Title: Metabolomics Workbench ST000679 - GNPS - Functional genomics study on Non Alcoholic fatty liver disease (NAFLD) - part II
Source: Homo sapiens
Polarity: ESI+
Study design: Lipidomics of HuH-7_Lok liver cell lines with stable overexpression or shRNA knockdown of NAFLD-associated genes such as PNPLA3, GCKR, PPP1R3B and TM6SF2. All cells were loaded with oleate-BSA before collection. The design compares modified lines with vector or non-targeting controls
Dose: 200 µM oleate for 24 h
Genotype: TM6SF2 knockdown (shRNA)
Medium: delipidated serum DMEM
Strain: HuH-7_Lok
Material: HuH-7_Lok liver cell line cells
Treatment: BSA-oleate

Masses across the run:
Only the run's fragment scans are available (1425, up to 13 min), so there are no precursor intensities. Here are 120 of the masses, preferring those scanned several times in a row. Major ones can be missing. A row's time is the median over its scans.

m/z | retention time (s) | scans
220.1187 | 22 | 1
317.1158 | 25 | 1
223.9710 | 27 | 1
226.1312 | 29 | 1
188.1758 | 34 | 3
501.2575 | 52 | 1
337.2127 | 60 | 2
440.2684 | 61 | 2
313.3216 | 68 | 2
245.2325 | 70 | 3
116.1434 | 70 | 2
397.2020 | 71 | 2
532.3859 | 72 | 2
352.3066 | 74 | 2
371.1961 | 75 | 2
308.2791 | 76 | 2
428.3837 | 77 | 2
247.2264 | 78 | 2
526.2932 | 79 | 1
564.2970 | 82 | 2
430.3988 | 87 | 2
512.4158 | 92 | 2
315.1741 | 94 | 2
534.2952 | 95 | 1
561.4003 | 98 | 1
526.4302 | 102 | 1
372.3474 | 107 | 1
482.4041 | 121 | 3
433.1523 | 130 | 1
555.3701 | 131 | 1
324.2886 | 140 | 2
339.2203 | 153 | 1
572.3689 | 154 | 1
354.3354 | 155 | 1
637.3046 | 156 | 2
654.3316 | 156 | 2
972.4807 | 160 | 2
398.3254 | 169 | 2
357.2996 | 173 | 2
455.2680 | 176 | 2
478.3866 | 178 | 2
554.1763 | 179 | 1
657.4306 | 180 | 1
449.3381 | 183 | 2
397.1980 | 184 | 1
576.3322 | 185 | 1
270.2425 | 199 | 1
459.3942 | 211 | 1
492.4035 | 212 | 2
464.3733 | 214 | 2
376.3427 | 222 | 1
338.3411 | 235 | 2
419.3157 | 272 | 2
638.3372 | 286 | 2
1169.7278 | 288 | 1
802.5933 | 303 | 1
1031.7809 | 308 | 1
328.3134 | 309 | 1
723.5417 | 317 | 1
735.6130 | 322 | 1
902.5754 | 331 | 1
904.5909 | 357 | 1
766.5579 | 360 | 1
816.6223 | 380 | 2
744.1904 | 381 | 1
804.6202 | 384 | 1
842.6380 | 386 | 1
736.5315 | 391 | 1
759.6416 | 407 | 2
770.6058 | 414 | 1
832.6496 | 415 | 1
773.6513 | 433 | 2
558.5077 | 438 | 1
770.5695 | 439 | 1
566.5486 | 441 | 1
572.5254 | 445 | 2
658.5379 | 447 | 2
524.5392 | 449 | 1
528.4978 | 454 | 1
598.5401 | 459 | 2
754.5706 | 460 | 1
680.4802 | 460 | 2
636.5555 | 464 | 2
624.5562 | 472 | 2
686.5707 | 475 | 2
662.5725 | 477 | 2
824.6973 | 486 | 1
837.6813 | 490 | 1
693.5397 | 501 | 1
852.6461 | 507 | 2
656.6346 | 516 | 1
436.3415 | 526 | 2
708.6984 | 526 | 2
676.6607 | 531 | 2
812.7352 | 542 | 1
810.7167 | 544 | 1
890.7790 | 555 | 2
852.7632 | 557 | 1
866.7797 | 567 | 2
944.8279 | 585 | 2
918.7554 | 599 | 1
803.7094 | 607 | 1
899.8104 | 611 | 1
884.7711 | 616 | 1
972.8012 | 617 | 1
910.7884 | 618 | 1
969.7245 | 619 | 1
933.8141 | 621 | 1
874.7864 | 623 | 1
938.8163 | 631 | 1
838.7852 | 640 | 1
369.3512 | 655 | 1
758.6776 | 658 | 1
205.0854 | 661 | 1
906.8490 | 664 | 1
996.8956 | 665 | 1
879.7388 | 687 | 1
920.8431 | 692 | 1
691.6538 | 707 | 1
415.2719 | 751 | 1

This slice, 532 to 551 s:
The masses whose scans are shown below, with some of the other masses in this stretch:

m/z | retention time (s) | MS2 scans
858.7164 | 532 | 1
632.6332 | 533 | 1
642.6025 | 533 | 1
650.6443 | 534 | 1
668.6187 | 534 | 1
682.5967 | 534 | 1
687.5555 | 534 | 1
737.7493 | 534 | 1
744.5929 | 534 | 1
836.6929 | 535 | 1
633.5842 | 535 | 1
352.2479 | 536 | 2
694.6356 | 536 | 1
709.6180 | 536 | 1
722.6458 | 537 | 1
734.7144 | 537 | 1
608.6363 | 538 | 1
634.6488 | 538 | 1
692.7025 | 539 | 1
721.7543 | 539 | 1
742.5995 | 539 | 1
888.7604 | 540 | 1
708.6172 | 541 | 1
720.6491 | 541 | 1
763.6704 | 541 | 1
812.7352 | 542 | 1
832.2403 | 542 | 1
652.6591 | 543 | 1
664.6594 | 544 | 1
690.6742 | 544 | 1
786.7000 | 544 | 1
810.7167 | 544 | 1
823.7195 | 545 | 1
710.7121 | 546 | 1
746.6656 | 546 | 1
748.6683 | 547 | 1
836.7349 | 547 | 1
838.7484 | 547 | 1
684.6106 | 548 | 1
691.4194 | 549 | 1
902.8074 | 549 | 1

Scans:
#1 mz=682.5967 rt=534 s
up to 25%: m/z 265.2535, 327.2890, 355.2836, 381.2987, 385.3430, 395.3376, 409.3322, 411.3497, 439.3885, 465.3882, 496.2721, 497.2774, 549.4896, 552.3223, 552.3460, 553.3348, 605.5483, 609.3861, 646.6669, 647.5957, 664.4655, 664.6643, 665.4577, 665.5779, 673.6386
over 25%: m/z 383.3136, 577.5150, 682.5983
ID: Lipid: TG 38:1 (C41H76O6, [M+NH4]+).
Fragment ions:
265.2535 = C18H33O+
327.2890 = C20H39O3+
381.2987 = C23H41O4+
383.3136 = C23H43O4+
409.3322 = C25H45O4+
605.5483 = C39H73O4+ (C2H7NO2 lost)
682.5983 = precursor

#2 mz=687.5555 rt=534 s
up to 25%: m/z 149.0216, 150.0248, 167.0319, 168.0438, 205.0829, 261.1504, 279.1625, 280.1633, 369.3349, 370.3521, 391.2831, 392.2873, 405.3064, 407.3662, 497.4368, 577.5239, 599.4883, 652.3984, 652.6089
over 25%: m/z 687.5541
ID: Appears at about the same time as scan 1, and together they fit one molecule, C41H76O6, as [M+NH4]+ there and [M+Na]+ here. That would make the ion C41H76NaO6+.
Fragment ions:
149.0216 = C6H6NaO3+
167.0319 = C6H8NaO4+
205.0829 = C10H14NaO3+
687.5541 = precursor

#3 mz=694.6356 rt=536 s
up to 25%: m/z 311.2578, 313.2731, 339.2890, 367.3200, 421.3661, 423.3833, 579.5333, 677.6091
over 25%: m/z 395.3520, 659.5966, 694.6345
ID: Lipid: DG 40:2 (C43H80O5, [M+NH4]+). Sum composition; the individual chains are not resolved.
Fragment ions:
311.2578 = C19H35O3+
313.2731 = C19H37O3+
339.2890 = C21H39O3+
367.3200 = C23H43O3+
395.3520 = C25H47O3+
421.3661 = C27H49O3+
423.3833 = C27H51O3+
659.5966 = C43H79O4+ (H2O + NH3 lost)
677.6091 = C43H81O5+ (NH3 lost)
694.6345 = precursor

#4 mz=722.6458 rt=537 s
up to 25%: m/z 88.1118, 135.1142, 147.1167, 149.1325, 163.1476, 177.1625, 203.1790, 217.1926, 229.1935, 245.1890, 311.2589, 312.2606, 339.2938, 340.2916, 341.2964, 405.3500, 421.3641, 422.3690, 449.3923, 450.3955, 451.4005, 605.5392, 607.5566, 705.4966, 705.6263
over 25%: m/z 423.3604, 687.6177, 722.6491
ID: Best ion formula, uncertain: C45H86NO5+. The selected precursor is its M+2 isotope peak. (p = 0.52)

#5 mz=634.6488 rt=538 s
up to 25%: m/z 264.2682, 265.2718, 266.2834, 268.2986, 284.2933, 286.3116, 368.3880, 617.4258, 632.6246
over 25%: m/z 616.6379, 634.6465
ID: Ion formula C42H84NO2+; adduct and structure open. (p = 1.00).
Fragment ions:
264.2682 = C18H34N+
266.2834 = C18H36N+
268.2986 = C18H38N+
284.2933 = C18H38NO+
368.3880 = C24H50NO+
616.6379 = C42H82NO+ (H2O lost)
634.6465 = precursor

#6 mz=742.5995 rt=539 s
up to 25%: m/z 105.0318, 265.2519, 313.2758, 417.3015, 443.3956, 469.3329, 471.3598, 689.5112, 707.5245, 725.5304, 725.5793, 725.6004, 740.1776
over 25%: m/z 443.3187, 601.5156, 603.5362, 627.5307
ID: Likely formula C46H76O6 ([M+NH4]+, ion C46H80NO6+). (p = 0.76).
Fragment ions:
469.3329 = C30H45O4+
601.5156 = C39H69O4+ (C7H11NO2 lost)
603.5362 = C39H71O4+ (C7H9NO2 lost)
627.5307 = C41H71O4+ (C5H9NO2 lost)
Candidates for C46H76O6 [M+NH4]+, with the chance of each:
1,3-bis[[(Z)-octadec-9-enoyl]oxy]propan-2-yl benzoate, CCCCCCCCC=CCCCCCCCC(=O)OCC(COC(=O)CCCCCCCC=CCCCCCCCC)OC(=O)c1ccccc1 14%
CCCCCCCCC=CCCCCCCCC(=O)OCC(COC(=O)c1ccccc1)OC(=O)CCCCCCCC=CCCCCCCCC (in silico) 13%
CCCCCCCCC=CCCCCCCCC(=O)OCC(COc1ccc(C=O)cc1)OC(=O)CCCCCCCC=CCCCCCCCC 5%
something else 68%

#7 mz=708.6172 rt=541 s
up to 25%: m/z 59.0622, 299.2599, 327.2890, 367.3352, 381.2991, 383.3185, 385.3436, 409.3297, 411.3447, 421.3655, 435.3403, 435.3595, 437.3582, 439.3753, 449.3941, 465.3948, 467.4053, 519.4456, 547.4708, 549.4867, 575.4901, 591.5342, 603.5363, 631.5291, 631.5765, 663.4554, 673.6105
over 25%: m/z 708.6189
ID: Level 3: TG 40:2 | C43H78O6 | [M+NH4]+. Sum composition; the individual chains are not resolved.
Fragment ions:
299.2599 = C21H33N+•
327.2890 = C20H39O3+
367.3352 = C27H43+
381.2991 = C23H41O4+
383.3185 = C26H41NO+•
409.3297 = C25H45O4+
411.3447 = C25H47O4+
421.3655 = C27H49O3+
465.3948 = C29H53O4+
547.4708 = C35H63O4+ (C8H19NO2 lost)
549.4867 = C35H65O4+ (C8H17NO2 lost)
591.5342 = C38H71O4+ (C5H11NO2 lost)
603.5363 = C39H71O4+ (C4H11NO2 lost)
631.5291 = C40H71O5+
708.6189 = precursor

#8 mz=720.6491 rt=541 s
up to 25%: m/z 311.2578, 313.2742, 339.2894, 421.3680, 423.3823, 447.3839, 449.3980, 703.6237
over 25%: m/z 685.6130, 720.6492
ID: Best ion formula, uncertain: C45H86NO5+.
Fragment ions:
311.2578 = C19H35O3+
313.2742 = C19H37O3+
339.2894 = C21H39O3+
421.3680 = C27H49O3+
449.3980 = C29H53O3+
685.6130 = C45H81O4+ (H2O + NH3 lost)
703.6237 = C45H83O5+ (NH3 lost)
720.6492 = precursor

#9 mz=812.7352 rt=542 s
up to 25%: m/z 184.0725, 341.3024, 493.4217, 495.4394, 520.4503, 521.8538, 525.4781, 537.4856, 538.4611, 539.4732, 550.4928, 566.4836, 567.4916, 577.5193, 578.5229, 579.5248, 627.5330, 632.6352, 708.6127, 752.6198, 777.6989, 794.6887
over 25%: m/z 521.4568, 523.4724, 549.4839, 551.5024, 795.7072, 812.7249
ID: Best ion formula, uncertain: C49H98NO7+. (p = 0.51).
Fragment ions:
523.4724 = C33H63O4+
537.4856 = C34H65O4+
551.5024 = C35H67O4+
777.6989 = C49H93O6+ (H2O + NH3 lost)
795.7072 = C49H95O7+ (NH3 lost)
812.7249 = precursor

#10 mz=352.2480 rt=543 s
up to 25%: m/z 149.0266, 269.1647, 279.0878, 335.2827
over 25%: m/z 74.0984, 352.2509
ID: Ion formula C20H34NO4+; adduct and structure open. A better scan would help confirm this.

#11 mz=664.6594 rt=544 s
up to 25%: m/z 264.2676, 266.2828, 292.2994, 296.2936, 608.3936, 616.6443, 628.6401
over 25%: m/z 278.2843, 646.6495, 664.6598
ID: Ion formula C43H86NO3+; adduct and structure open. (p = 1.00). Likely class: Sphingolipids.
Fragment ions:
264.2676 = C18H34N+
278.2843 = C19H36N+
296.2936 = C19H38NO+
628.6401 = C43H82NO+ (2 H2O lost)
646.6495 = C43H84NO2+ (H2O lost)
664.6598 = precursor

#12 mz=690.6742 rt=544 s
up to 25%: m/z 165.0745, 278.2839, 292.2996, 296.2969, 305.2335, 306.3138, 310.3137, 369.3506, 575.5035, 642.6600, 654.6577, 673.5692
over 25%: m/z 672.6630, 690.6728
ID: Likely formula C45H87NO3 ([M+H]+, ion C45H88NO3+). (p = 0.98). Likely class: Sphingolipids.
Fragment ions:
278.2839 = C19H36N+
292.2996 = C20H38N+
306.3138 = C21H40N+
369.3506 = C27H45+
654.6577 = C45H84NO+ (2 H2O lost)
672.6630 = C45H86NO2+ (H2O lost)
690.6728 = precursor

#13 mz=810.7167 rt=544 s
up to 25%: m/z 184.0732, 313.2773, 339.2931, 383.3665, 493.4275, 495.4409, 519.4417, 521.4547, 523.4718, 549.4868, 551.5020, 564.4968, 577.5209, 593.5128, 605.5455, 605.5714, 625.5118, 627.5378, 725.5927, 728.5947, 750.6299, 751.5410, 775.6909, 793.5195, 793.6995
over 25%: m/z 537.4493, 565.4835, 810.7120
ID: Likely formula C49H92O7 ([M+NH4]+, ion C49H96NO7+). (p = 0.71).
Fragment ions:
383.3665 = C28H47+
493.4275 = C31H57O4+
495.4409 = C31H59O4+
521.4547 = C33H61O4+
523.4718 = C33H63O4+
537.4493 = C33H61O5+
549.4868 = C35H65O4+
551.5020 = C35H67O4+
565.4835 = C35H65O5+
577.5209 = C37H69O4+
593.5128 = C37H69O5+
810.7120 = precursor

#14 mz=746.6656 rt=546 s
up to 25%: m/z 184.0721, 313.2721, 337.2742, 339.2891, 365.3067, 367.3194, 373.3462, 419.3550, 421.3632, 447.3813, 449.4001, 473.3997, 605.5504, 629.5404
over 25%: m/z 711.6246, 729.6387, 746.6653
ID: Fragments are those of a diacylglycerol. Mass fits DG 44:4, C47H84O5, as [M+NH4]+.
Fragment ions:
313.2721 = C19H37O3+
337.2742 = C21H37O3+
339.2891 = C21H39O3+
373.3462 = C26H45O+
447.3813 = C29H51O3+
449.4001 = C29H53O3+
473.3997 = C31H53O3+
605.5504 = C39H73O4+ (C8H15NO lost)
711.6246 = C47H83O4+ (H2O + NH3 lost)
729.6387 = C47H85O5+ (NH3 lost)
746.6653 = precursor

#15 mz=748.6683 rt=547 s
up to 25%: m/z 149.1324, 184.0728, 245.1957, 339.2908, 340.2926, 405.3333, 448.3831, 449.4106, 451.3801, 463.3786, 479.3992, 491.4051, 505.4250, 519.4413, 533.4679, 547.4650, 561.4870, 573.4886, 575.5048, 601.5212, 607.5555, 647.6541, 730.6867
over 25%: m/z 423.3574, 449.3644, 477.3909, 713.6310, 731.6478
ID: Precursor loses H2O + NH3 to 713.6310. Small ions: 149.1324 C11H17+.

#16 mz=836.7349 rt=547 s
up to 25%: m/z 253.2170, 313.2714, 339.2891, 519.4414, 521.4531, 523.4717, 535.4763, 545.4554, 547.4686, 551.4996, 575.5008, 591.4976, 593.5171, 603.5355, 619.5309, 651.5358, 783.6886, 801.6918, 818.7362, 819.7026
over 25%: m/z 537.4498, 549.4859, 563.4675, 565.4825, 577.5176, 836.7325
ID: Likely formula C51H94O7 ([M+NH4]+, ion C51H98NO7+). (p = 0.96). Likely class: Glycerolipids.
Fragment ions:
339.2891 = C21H39O3+
519.4414 = C33H59O4+
521.4531 = C33H61O4+
523.4717 = C33H63O4+
537.4498 = C33H61O5+
547.4686 = C35H63O4+
549.4859 = C35H65O4+
563.4675 = C35H63O5+
565.4825 = C35H65O5+
575.5008 = C37H67O4+
577.5176 = C37H69O4+
591.4976 = C37H67O5+
603.5355 = C39H71O4+
801.6918 = C51H93O6+ (H2O + NH3 lost)
819.7026 = C51H95O7+ (NH3 lost)
836.7325 = precursor

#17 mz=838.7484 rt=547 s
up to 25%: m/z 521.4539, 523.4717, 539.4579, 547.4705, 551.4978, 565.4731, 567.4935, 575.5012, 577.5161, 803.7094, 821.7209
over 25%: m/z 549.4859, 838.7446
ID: Likely formula C51H96O7 ([M+NH4]+, ion C51H100NO7+). (p = 0.94). Likely class: Glycerolipids.
Fragment ions:
521.4539 = C33H61O4+
549.4859 = C35H65O4+
577.5161 = C37H69O4+
803.7094 = C51H95O6+ (H2O + NH3 lost)
821.7209 = C51H97O7+ (NH3 lost)
838.7446 = precursor

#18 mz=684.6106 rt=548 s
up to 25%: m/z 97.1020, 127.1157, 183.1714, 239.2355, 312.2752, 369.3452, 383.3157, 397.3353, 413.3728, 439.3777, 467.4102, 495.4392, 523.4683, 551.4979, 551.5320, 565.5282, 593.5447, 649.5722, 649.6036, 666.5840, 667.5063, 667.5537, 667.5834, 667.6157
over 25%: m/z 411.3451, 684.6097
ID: Ion formula C41H82NO6+; adduct and structure open. (p = 1.00). Likely class: Glycerolipids.
Fragment ions:
383.3157 = C23H43O4+
411.3451 = C25H47O4+
439.3777 = C27H51O4+
467.4102 = C29H55O4+
495.4392 = C31H59O4+ (C10H23NO2 lost)
684.6097 = precursor

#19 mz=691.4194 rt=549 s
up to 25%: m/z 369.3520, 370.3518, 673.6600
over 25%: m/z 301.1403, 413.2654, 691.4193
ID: Best ion formula, uncertain: C40H60NaO8+. (p = 0.68).
Fragment ions:
301.1403 = C16H22NaO4+
413.2654 = C24H38NaO4+
691.4193 = precursor

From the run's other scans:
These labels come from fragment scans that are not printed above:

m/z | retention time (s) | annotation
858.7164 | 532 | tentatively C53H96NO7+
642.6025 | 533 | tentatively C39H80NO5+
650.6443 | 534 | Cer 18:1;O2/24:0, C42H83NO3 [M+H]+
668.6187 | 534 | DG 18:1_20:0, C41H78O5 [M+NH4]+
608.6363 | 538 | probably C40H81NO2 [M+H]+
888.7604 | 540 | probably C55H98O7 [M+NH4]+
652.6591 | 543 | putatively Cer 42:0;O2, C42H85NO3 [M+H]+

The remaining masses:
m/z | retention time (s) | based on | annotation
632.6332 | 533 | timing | probably [M+H-H2O]+ of the molecule that gives 650.6443 (Cer 18:1;O2/24:0)
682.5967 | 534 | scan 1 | TG 38:1, C41H76O6 [M+NH4]+
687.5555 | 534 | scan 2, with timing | probably [M+Na]+ of the molecule that gives 682.5967 (TG 38:1)
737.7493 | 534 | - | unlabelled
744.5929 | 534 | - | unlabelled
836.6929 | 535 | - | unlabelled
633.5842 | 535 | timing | probably [M+H-H2O]+ of the molecule that gives 668.6187 (DG 18:1_20:0)
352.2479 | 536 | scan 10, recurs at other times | probably C20H34NO4+ (perhaps background, or a peak's tail)
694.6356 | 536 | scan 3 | DG 40:2, C43H80O5 [M+NH4]+
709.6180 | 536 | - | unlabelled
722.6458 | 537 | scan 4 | perhaps an isotope peak of C45H86NO5+
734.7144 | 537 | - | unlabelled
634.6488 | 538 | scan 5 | C42H84NO2+
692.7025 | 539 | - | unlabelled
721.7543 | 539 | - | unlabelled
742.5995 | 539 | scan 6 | probably C46H76O6 [M+NH4]+
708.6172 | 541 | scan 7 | TG 40:2, C43H78O6 [M+NH4]+
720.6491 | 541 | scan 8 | tentatively C45H86NO5+
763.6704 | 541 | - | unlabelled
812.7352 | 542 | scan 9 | tentatively C49H98NO7+
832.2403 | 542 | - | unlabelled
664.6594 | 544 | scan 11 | C43H86NO3+
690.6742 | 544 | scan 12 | probably C45H87NO3 [M+H]+
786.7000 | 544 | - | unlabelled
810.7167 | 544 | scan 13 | probably C49H92O7 [M+NH4]+
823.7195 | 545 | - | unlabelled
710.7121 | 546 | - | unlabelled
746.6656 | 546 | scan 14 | DG 44:4, C47H84O5 [M+NH4]+
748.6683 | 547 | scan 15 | unlabelled
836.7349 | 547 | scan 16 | probably C51H94O7 [M+NH4]+
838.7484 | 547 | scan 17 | probably C51H96O7 [M+NH4]+
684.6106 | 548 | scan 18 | C41H82NO6+
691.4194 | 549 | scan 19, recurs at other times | tentatively C40H60NaO8+ (perhaps background, or a peak's tail)
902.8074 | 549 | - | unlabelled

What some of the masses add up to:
- At 534 s, 2 masses probably come from one molecule, Cer 18:1;O2/24:0 (C42H83NO3): 650.6443 [M+H]+ and 632.6332 [M+H-H2O]+.
- At 534 s, 2 masses probably come from one molecule, DG 18:1_20:0 (C41H78O5): 668.6187 [M+NH4]+ and 633.5842 [M+H-H2O]+.
- At 534 s, 2 masses probably come from one molecule, TG 38:1 (C41H76O6): 682.5967 [M+NH4]+ and 687.5555 [M+Na]+.